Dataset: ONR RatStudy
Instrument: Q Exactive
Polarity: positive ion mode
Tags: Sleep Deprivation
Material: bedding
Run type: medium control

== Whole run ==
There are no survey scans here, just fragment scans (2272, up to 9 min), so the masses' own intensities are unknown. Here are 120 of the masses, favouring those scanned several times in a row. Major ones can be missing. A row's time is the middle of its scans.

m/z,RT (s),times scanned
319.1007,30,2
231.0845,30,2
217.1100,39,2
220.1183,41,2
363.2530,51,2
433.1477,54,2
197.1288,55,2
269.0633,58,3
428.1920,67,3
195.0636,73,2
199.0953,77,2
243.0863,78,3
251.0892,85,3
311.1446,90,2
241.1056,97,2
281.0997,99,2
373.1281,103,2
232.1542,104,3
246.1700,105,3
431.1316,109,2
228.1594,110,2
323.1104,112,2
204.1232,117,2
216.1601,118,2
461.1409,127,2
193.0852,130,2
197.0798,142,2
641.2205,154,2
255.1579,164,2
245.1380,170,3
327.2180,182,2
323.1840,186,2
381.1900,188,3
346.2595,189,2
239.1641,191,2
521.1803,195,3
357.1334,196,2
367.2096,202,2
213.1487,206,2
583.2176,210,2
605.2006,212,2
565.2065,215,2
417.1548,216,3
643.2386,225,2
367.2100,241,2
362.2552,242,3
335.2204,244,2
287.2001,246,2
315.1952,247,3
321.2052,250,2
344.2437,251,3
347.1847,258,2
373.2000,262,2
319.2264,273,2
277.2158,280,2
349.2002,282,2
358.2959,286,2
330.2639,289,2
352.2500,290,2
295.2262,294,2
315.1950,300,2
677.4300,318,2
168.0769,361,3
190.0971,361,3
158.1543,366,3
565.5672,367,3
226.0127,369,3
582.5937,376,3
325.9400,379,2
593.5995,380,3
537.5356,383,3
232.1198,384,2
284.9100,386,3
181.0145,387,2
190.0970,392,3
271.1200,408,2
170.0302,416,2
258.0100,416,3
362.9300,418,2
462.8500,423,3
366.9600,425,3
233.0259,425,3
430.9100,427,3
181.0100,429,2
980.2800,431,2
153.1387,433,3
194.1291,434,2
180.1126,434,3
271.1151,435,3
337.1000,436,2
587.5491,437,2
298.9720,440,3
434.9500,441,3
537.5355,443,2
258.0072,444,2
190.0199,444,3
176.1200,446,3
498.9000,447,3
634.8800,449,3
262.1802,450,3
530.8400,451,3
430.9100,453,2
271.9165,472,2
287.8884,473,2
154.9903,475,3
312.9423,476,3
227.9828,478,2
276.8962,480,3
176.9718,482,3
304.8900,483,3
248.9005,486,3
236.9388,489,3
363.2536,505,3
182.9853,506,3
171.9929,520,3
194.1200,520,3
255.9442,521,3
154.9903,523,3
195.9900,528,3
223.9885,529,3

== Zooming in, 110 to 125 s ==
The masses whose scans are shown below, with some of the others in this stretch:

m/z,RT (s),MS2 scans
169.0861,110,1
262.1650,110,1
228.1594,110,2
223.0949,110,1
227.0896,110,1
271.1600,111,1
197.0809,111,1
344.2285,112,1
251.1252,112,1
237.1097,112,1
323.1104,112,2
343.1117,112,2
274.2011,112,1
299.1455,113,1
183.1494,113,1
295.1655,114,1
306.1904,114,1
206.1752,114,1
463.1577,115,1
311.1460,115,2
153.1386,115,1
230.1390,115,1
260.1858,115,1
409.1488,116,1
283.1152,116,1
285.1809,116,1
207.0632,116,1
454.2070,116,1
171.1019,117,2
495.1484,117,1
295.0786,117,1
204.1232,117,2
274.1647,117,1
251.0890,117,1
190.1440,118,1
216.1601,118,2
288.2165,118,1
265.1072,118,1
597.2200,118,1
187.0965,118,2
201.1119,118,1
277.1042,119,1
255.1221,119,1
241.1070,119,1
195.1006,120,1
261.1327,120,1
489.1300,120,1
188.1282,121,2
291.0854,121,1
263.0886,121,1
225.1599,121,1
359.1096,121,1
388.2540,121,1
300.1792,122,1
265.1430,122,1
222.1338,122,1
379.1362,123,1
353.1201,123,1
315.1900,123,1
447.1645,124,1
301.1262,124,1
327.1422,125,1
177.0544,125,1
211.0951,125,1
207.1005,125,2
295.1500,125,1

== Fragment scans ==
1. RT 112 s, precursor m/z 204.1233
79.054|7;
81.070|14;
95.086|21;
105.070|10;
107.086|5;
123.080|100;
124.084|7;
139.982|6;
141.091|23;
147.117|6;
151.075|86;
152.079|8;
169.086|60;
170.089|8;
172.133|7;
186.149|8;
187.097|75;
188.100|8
C9H18NO4+; most likely C9H14O4 as [M+NH4]+. No structure assigned. Estimated probability 0.97.
Fragment ions: 79.054 = C6H7+; 81.070 = C6H9+; 95.086 = C7H11+; 105.070 = C8H9+; 107.086 = C8H11+; 123.080 = C8H11O+; 141.091 = C8H13O2+ (CH5NO2 lost); 151.075 = C9H11O2+ (2 H2O + NH3 lost); 169.086 = C9H13O3+ (H2O + NH3 lost); 187.097 = C9H15O4+ (NH3 lost)

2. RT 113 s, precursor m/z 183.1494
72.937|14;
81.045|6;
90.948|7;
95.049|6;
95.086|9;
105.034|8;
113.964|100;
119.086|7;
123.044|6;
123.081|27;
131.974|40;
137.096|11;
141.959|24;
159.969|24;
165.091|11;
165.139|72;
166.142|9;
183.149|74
Tentative composition C10H19N2O+. Some main peaks are unassigned, so the spectrum may be mixed.

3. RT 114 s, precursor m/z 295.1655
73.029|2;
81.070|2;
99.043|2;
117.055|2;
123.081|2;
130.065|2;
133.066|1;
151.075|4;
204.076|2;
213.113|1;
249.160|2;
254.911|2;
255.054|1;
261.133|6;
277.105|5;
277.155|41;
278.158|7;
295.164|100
C15H23N2O4+; most likely C15H22N2O4 as [M+H]+. No structure assigned. Estimated probability 0.84.
Fragment ions: 81.070 = C6H9+; 99.043 = C5H7O2+; 117.055 = C5H9O3+; 123.081 = C8H11O+; 151.075 = C9H11O2+; 249.160 = C14H21N2O2+ (CH2O2 lost); 277.155 = C15H21N2O3+ (H2O lost); 295.164 = precursor

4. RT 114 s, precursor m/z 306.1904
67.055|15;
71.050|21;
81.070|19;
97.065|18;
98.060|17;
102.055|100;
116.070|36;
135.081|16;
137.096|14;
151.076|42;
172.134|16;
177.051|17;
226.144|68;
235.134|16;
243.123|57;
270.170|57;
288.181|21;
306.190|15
C14H28NO6+ fits the precursor's mass; [M+H]+ of C14H27NO6. Structure not assigned.
Fragment ions: 67.055 = C5H7+; 71.050 = C4H7O+; 81.070 = C6H9+; 97.065 = C6H9O+; 98.060 = C5H8NO+; 102.055 = C4H8NO2+; 116.070 = C5H10NO2+; 135.081 = C9H11O+; 137.096 = C9H13O+; 151.076 = C9H11O2+; 172.134 = C9H18NO2+; 226.144 = C12H20NO3+; 235.134 = C14H19O3+; 243.123 = C12H19O5+; 270.170 = C14H24NO4+ (2 H2O lost); 288.181 = C14H26NO5+ (H2O lost); 306.190 = precursor

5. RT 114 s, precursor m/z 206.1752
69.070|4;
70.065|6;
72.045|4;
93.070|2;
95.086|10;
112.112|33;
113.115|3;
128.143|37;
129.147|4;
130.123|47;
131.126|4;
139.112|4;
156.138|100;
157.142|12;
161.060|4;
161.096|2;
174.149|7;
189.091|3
C10H24NO3+; most likely C10H23NO3 as [M+H]+. No structure assigned. Estimated probability 0.99.
Fragment ions: 69.070 = C5H9+; 70.065 = C4H8N+; 72.045 = C3H6NO+; 95.086 = C7H11+; 112.112 = C7H14N+; 128.143 = C8H18N+ (C2H6O3 lost); 130.123 = C7H16NO+ (C3H8O2 lost); 139.112 = C9H15O+; 156.138 = C9H18NO+; 174.149 = C9H20NO2+ (CH4O lost)

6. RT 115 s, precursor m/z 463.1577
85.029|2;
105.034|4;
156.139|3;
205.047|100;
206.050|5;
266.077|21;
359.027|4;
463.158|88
C21H28NaO10+; most likely C21H28O10 as [M+Na]+. No structure assigned. Estimated probability 0.90.
Fragment ions: 205.047 = C9H10NaO4+; 266.077 = C11H15NaO6+•; 463.158 = precursor
Chance of each structure for C21H28O10 [M+Na]+: COc1cc(C(O)C(CO)Oc2c(OC)cc(C(O)C(O)CO)cc2OC)ccc1O 39%; something else 61%

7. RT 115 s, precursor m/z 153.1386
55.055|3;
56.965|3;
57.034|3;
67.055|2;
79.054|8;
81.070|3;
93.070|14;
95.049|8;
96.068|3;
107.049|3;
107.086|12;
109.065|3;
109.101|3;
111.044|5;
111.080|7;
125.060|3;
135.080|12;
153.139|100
Tentative composition C9H17N2+.

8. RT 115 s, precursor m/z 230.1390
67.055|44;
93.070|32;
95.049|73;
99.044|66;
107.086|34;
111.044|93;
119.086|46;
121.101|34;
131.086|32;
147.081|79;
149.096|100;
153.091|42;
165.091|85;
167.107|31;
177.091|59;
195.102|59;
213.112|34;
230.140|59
C11H20NO4+; most likely C11H16O4 as [M+NH4]+. No structure assigned. Estimated probability 0.99.
Fragment ions: 67.055 = C5H7+; 93.070 = C7H9+; 95.049 = C6H7O+; 99.044 = C5H7O2+; 107.086 = C8H11+; 111.044 = C6H7O2+; 119.086 = C9H11+; 121.101 = C9H13+; 131.086 = C10H11+; 147.081 = C10H11O+; 149.096 = C10H13O+; 153.091 = C9H13O2+ (C2H7NO2 lost); 165.091 = C10H13O2+; 167.107 = C10H15O2+ (CH5NO2 lost); 177.091 = C11H13O2+ (2 H2O + NH3 lost); 195.102 = C11H15O3+ (H2O + NH3 lost); 213.112 = C11H17O4+ (NH3 lost); 230.140 = precursor

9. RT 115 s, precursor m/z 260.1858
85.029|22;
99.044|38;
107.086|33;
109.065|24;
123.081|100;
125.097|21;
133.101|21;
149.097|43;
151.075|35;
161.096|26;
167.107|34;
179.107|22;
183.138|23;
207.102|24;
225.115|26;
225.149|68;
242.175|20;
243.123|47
Tentative composition C13H26NO4+. Estimated probability 0.87.
Fragment ions: 85.029 = C4H5O2+; 99.044 = C5H7O2+; 107.086 = C8H11+; 109.065 = C7H9O+; 123.081 = C8H11O+; 125.097 = C8H13O+; 133.101 = C10H13+; 149.097 = C10H13O+; 161.096 = C11H13O+; 167.107 = C10H15O2+; 179.107 = C11H15O2+; 183.138 = C11H19O2+ (C2H7NO2 lost); 225.149 = C13H21O3+ (H2O + NH3 lost); 242.175 = C13H24NO3+ (H2O lost)

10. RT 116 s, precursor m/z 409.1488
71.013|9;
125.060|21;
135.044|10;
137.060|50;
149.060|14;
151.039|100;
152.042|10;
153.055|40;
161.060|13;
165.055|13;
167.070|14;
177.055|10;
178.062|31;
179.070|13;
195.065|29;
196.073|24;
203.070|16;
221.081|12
C20H25O9+; most likely C20H24O9 as [M+H]+. No structure assigned. Estimated probability 0.98.
Fragment ions: 71.013 = C3H3O2+; 125.060 = C7H9O2+; 135.044 = C8H7O2+; 137.060 = C8H9O2+; 149.060 = C9H9O2+; 151.039 = C8H7O3+; 153.055 = C8H9O3+; 161.060 = C10H9O2+; 165.055 = C9H9O3+; 167.070 = C9H11O3+; 177.055 = C10H9O3+; 178.062 = C10H10O3+•; 179.070 = C10H11O3+; 195.065 = C10H11O4+; 196.073 = C10H12O4+•; 203.070 = C12H11O3+; 221.081 = C12H13O4+
Chance of each structure for C20H24O9 [M+H]+: COc1cc(C(=O)C(CO)Oc2ccc(C(O)C(O)CO)cc2OC)ccc1O (in silico) 14%; something else 86%

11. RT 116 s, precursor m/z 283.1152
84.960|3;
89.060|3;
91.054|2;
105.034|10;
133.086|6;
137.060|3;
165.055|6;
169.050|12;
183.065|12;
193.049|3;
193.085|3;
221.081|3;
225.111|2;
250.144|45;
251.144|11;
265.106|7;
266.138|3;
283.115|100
Tentative composition C12H20NaO6+. Another ion of the same compound would help confirm this.

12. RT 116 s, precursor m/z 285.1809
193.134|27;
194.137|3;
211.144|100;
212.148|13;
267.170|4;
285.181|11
Tentative composition C14H25N2O4+. Estimated probability 0.69.
Fragment ions: 193.134 = C11H17N2O+ (C3H8O3 lost); 211.144 = C11H19N2O2+ (C3H6O2 lost); 267.170 = C14H23N2O3+ (H2O lost); 285.181 = precursor
Chance of each structure for C14H24N2O4 [M+H]+: Conflamide G, CCOC(=O)C1(C(C)CC)NN=C(C(C)CC)C(=O)O1 13%; something else 87%

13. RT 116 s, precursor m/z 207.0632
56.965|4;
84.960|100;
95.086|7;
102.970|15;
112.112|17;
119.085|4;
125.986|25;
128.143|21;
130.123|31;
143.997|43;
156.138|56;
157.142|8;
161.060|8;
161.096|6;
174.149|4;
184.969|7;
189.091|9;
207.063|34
Ion formula C9H12NaO4+; adduct and structure open. A better scan would help confirm this. Some main peaks are unassigned, so the spectrum may be mixed.

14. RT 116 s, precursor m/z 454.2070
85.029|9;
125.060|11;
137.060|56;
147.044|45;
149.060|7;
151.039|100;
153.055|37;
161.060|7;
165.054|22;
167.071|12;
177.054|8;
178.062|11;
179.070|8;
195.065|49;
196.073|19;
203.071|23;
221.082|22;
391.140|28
C22H32NO9+; most likely C22H28O9 as [M+NH4]+. No structure assigned. Estimated probability 0.92.
Fragment ions: 85.029 = C4H5O2+; 125.060 = C7H9O2+; 137.060 = C8H9O2+; 147.044 = C9H7O2+; 149.060 = C9H9O2+; 151.039 = C8H7O3+; 153.055 = C8H9O3+; 161.060 = C10H9O2+; 165.054 = C9H9O3+; 167.071 = C9H11O3+; 177.054 = C10H9O3+; 178.062 = C10H10O3+•; 179.070 = C10H11O3+; 195.065 = C10H11O4+; 196.073 = C10H12O4+•; 203.071 = C12H11O3+; 221.082 = C12H13O4+; 391.140 = C20H23O8+

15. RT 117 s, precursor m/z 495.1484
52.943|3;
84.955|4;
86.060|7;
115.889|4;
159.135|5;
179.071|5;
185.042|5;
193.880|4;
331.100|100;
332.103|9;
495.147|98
Tentatively CC1OC(OCC2OC(OC(=O)C=Cc3ccc(O)cc3)C(O)C(O)C2O)C(O)C(O)C1O or a related isomer (C21H28O12, [M+Na]+). Estimated probability 0.51.
Fragment ions: 179.071 = C10H11O3+; 185.042 = C6H10NaO5+; 331.100 = C12H20NaO9+; 495.147 = precursor
Chance of each structure for C21H28O12 [M+Na]+: CC1OC(OCC2OC(OC(=O)C=Cc3ccc(O)cc3)C(O)C(O)C2O)C(O)C(O)C1O 31%; something else 69%

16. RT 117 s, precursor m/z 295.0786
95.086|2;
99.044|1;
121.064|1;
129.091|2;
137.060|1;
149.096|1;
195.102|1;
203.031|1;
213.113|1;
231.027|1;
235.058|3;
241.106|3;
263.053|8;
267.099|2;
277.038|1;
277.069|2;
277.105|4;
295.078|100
Tentative composition C12H16NaO7+. Estimated probability 0.83.
Fragment ions: 95.086 = C7H11+; 99.044 = C5H7O2+; 121.064 = C8H9O+; 129.091 = C7H13O2+; 137.060 = C8H9O2+; 149.096 = C10H13O+; 203.031 = C9H8NaO4+ (C3H8O3 lost); 235.058 = C10H12NaO5+ (C2H4O2 lost); 263.053 = C11H12NaO6+ (CH4O lost); 277.069 = C12H14NaO6+ (H2O lost); 295.078 = precursor

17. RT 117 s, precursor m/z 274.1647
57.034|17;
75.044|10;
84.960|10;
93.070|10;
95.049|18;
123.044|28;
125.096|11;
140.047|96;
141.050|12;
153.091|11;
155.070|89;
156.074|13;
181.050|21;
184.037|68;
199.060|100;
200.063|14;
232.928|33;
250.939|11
Ion formula C13H24NO5+; adduct and structure open. A better scan would help confirm this.

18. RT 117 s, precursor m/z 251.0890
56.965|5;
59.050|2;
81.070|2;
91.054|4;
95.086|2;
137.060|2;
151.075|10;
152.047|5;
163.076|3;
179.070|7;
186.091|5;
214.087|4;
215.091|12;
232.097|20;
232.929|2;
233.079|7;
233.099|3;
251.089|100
Tentative composition C11H16NaO5+. Estimated probability 0.59.
Fragment ions: 59.050 = C3H7O+; 81.070 = C6H9+; 91.054 = C7H7+; 95.086 = C7H11+; 137.060 = C8H9O2+; 151.075 = C9H11O2+; 152.047 = C8H8O3+•; 163.076 = C10H11O2+; 179.070 = C10H11O3+; 215.091 = C10H15O5+ (CHNa lost); 233.079 = C11H14NaO4+ (H2O lost); 251.089 = precursor

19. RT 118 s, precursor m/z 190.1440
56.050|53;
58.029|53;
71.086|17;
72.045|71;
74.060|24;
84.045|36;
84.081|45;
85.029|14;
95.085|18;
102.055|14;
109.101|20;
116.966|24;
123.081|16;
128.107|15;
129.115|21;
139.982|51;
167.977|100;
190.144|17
C9H20NO3+; most likely C9H19NO3 as [M+H]+. No structure assigned. Estimated probability 0.91.
Fragment ions: 56.050 = C3H6N+; 58.029 = C2H4NO+; 71.086 = C5H11+; 72.045 = C3H6NO+; 74.060 = C3H8NO+; 84.045 = C4H6NO+; 84.081 = C5H10N+; 85.029 = C4H5O2+; 95.085 = C7H11+; 102.055 = C4H8NO2+ (C5H12O lost); 109.101 = C8H13+; 123.081 = C8H11O+; 128.107 = C7H14NO+ (C2H6O2 lost); 190.144 = precursor

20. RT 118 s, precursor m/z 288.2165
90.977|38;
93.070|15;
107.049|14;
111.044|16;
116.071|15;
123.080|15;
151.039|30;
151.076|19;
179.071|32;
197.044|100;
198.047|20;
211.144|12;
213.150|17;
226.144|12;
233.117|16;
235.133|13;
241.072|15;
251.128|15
Tentative composition C15H30NO4+. This spectrum alone may not be enough to confirm it. Some main peaks are unassigned, so the spectrum may be mixed.

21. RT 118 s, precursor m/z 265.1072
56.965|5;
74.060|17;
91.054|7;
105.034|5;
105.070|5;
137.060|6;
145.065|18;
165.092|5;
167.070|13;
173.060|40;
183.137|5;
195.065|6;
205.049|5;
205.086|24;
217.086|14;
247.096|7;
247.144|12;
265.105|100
Losses from the precursor: H2O to 247.096, C2H4O2 to 205.086. Low-mass fragments fit 105.070 C8H9+, 91.054 C7H7+, 74.060 C3H8NO+.

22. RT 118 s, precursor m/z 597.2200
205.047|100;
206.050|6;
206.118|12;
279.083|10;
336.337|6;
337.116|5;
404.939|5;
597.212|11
Candidate ion formulas, none certain: C32H34N2NaO8+, score 0.16.

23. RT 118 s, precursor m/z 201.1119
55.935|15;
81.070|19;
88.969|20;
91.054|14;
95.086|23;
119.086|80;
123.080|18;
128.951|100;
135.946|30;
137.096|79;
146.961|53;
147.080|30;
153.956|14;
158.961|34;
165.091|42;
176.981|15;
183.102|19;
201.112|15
C10H17O4+; most likely C10H16O4 as [M+H]+. No structure assigned. Estimated probability 0.76.
Fragment ions: 81.070 = C6H9+; 91.054 = C7H7+; 95.086 = C7H11+; 119.086 = C9H11+; 123.080 = C8H11O+ (C2H6O3 lost); 137.096 = C9H13O+ (CH2O2 + H2O lost); 147.080 = C10H11O+ (3 H2O lost); 165.091 = C10H13O2+ (2 H2O lost); 183.102 = C10H15O3+ (H2O lost); 201.112 = precursor

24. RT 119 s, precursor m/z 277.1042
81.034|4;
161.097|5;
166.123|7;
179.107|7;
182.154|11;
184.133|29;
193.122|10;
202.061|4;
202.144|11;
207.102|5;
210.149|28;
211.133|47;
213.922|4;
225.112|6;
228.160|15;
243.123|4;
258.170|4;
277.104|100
Tentative composition C13H18NaO5+. Another ion of the same compound would help confirm this. Some main peaks are unassigned, so the spectrum may be mixed.

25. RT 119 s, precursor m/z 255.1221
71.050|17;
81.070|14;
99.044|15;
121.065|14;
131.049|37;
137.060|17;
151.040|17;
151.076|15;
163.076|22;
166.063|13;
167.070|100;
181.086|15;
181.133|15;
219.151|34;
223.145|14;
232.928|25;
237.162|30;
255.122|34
Tentative composition C13H19O5+. Estimated probability 0.70.
Fragment ions: 71.050 = C4H7O+; 81.070 = C6H9+; 99.044 = C5H7O2+; 121.065 = C8H9O+; 131.049 = C9H7O+; 137.060 = C8H9O2+; 151.040 = C8H7O3+; 151.076 = C9H11O2+; 163.076 = C10H11O2+ (C3H8O3 lost); 166.063 = C9H10O3+•; 167.070 = C9H11O3+ (C4H8O2 lost); 181.086 = C10H13O3+ (C3H6O2 lost); 255.122 = precursor

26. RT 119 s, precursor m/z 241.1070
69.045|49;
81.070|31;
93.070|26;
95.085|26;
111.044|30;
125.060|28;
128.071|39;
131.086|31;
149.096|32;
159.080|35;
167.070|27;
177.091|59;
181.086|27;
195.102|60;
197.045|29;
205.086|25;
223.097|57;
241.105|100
C12H17O5+; most likely C12H16O5 as [M+H]+. No structure assigned. Estimated probability 0.87.
Fragment ions: 81.070 = C6H9+; 93.070 = C7H9+; 95.085 = C7H11+; 111.044 = C6H7O2+; 125.060 = C7H9O2+; 131.086 = C10H11+; 149.096 = C10H13O+ (C2H4O4 lost); 159.080 = C11H11O+; 167.070 = C9H11O3+ (C3H6O2 lost); 177.091 = C11H13O2+ (CH2O2 + H2O lost); 181.086 = C10H13O3+ (C2H4O2 lost); 195.102 = C11H15O3+ (CH2O2 lost); 197.045 = C9H9O5+ (C3H8 lost); 205.086 = C12H13O3+ (2 H2O lost); 223.097 = C12H15O4+ (H2O lost); 241.105 = precursor
Chance of each structure for C12H16O5 [M+H]+: 2-carboxyethyl-5-furanpentanoic acid, O=C(O)CCCCc1ccc(CCC(=O)O)o1 7%; CMPF, CCCc1oc(CCC(=O)O)c(C(=O)O)c1C 4%; something else 89%

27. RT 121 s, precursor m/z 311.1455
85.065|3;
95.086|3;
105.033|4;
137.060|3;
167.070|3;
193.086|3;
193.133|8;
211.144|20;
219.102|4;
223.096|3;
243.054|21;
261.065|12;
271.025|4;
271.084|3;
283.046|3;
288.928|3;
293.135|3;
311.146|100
Losses from the precursor: H2O to 293.135. Low-mass fragments fit 95.086 C7H11+.

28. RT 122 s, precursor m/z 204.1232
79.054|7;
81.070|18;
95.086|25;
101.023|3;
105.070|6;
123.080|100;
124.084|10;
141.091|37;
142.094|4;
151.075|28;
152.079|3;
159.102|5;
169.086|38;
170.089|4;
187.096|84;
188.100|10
Ion formula C9H18NO4+; adduct and structure open. Estimated probability 1.00.
Fragment ions: 79.054 = C6H7+; 81.070 = C6H9+; 95.086 = C7H11+; 105.070 = C8H9+; 123.080 = C8H11O+; 141.091 = C8H13O2+ (CH5NO2 lost); 151.075 = C9H11O2+ (2 H2O + NH3 lost); 159.102 = C8H15O3+ (CH3NO lost); 169.086 = C9H13O3+ (H2O + NH3 lost); 187.096 = C9H15O4+ (NH3 lost)

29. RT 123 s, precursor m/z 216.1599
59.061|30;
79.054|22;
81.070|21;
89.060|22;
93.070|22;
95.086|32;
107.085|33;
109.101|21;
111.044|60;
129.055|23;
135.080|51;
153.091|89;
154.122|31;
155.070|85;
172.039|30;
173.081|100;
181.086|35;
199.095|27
Tentative composition C11H22NO3+. Estimated probability 0.82.
Fragment ions: 79.054 = C6H7+; 81.070 = C6H9+; 93.070 = C7H9+; 95.086 = C7H11+; 107.085 = C8H11+; 109.101 = C8H13+; 111.044 = C6H7O2+; 129.055 = C6H9O3+ (C5H13N lost); 135.080 = C9H11O+; 153.091 = C9H13O2+; 154.122 = C9H16NO+ (C2H6O2 lost)

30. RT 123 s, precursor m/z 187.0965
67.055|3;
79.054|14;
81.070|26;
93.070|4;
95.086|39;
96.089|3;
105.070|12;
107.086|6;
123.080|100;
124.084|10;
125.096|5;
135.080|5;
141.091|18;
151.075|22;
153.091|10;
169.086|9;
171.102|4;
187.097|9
Elutes with scan 1, and the two masses fit one molecule, C9H14O4, as [M+NH4]+ there and [M+H]+ here. So this ion is probably C9H15O4+.
Fragment ions: 79.054 = C6H7+; 81.070 = C6H9+; 95.086 = C7H11+ (C2H4O4 lost); 105.070 = C8H9+; 107.086 = C8H11+ (CH4O4 lost); 123.080 = C8H11O+ (CH2O2 + H2O lost); 125.096 = C8H13O+ (CH2O3 lost); 141.091 = C8H13O2+ (CH2O2 lost); 151.075 = C9H11O2+ (2 H2O lost); 169.086 = C9H13O3+ (H2O lost); 187.097 = precursor

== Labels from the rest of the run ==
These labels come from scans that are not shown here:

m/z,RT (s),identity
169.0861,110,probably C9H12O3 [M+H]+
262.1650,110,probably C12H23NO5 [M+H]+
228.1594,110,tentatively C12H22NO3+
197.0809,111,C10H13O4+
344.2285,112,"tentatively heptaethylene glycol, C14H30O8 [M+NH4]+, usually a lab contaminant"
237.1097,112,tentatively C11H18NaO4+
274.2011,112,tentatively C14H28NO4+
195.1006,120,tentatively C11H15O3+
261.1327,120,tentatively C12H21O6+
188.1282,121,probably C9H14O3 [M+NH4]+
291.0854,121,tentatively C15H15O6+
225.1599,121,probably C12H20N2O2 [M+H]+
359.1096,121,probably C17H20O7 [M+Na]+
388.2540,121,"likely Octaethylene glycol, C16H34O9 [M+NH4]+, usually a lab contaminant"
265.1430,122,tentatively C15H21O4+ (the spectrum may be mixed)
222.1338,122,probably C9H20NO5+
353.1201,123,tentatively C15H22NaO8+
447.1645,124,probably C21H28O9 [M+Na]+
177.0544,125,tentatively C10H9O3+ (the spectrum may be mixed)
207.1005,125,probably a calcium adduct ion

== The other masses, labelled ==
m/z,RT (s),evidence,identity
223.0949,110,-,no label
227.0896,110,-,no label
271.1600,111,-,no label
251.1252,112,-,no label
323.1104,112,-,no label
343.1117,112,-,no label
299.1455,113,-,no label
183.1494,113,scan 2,tentatively C10H19N2O+ (the spectrum may be mixed)
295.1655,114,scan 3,probably C15H22N2O4 [M+H]+
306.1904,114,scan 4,probably C14H27NO6 [M+H]+
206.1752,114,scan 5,probably C10H23NO3 [M+H]+
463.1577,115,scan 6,probably C21H28O10 [M+Na]+
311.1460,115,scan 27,no label
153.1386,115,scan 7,tentatively C9H17N2+
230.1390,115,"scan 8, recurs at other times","probably C11H16O4 [M+NH4]+ (perhaps background, or a peak's tail)"
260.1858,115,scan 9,tentatively C13H26NO4+
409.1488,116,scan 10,probably C20H24O9 [M+H]+
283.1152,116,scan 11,tentatively C12H20NaO6+
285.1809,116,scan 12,tentatively C14H25N2O4+
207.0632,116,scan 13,probably C9H12NaO4+ (the spectrum may be mixed)
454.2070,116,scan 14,probably C22H28O9 [M+NH4]+
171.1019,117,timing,probably [M+H]+ of the molecule that gives 188.1282 (C9H14O3)
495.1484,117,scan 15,"tentatively CC1OC(OCC2OC(OC(=O)C=Cc3ccc(O)cc3)C(O)C(O)C2O)C(O)C(O)C1O or an isomer, C21H28O12 [M+Na]+"
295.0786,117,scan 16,tentatively C12H16NaO7+
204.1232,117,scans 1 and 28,probably C9H14O4 [M+NH4]+
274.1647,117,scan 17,probably C13H24NO5+
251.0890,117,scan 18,tentatively C11H16NaO5+
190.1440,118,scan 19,probably C9H19NO3 [M+H]+
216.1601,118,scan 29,tentatively C11H22NO3+
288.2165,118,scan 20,tentatively C15H30NO4+ (the spectrum may be mixed)
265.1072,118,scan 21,no label
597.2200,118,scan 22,no label
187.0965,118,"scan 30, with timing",probably [M+H]+ of the molecule that gives 204.1232 (C9H14O4)
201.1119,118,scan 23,probably C10H16O4 [M+H]+
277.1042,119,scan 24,tentatively C13H18NaO5+ (the spectrum may be mixed)
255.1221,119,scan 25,tentatively C13H19O5+
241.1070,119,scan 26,probably C12H16O5 [M+H]+
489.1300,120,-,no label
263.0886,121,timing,probably [M+Na]+ of the molecule that gives 241.1070 (C12H16O5)
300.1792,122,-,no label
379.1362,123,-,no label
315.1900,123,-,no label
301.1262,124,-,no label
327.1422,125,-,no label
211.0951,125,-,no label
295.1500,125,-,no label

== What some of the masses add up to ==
- At 117 s, 2 masses probably come from one molecule, C9H14O4: 204.1232 [M+NH4]+ and 187.0965 [M+H]+.
- At 119 s, 2 masses probably come from one molecule, C12H16O5: 241.1070 [M+H]+ and 263.0886 [M+Na]+.
- At 121 s, 2 masses probably come from one molecule, C9H14O3: 188.1282 [M+NH4]+ and 171.1019 [M+H]+.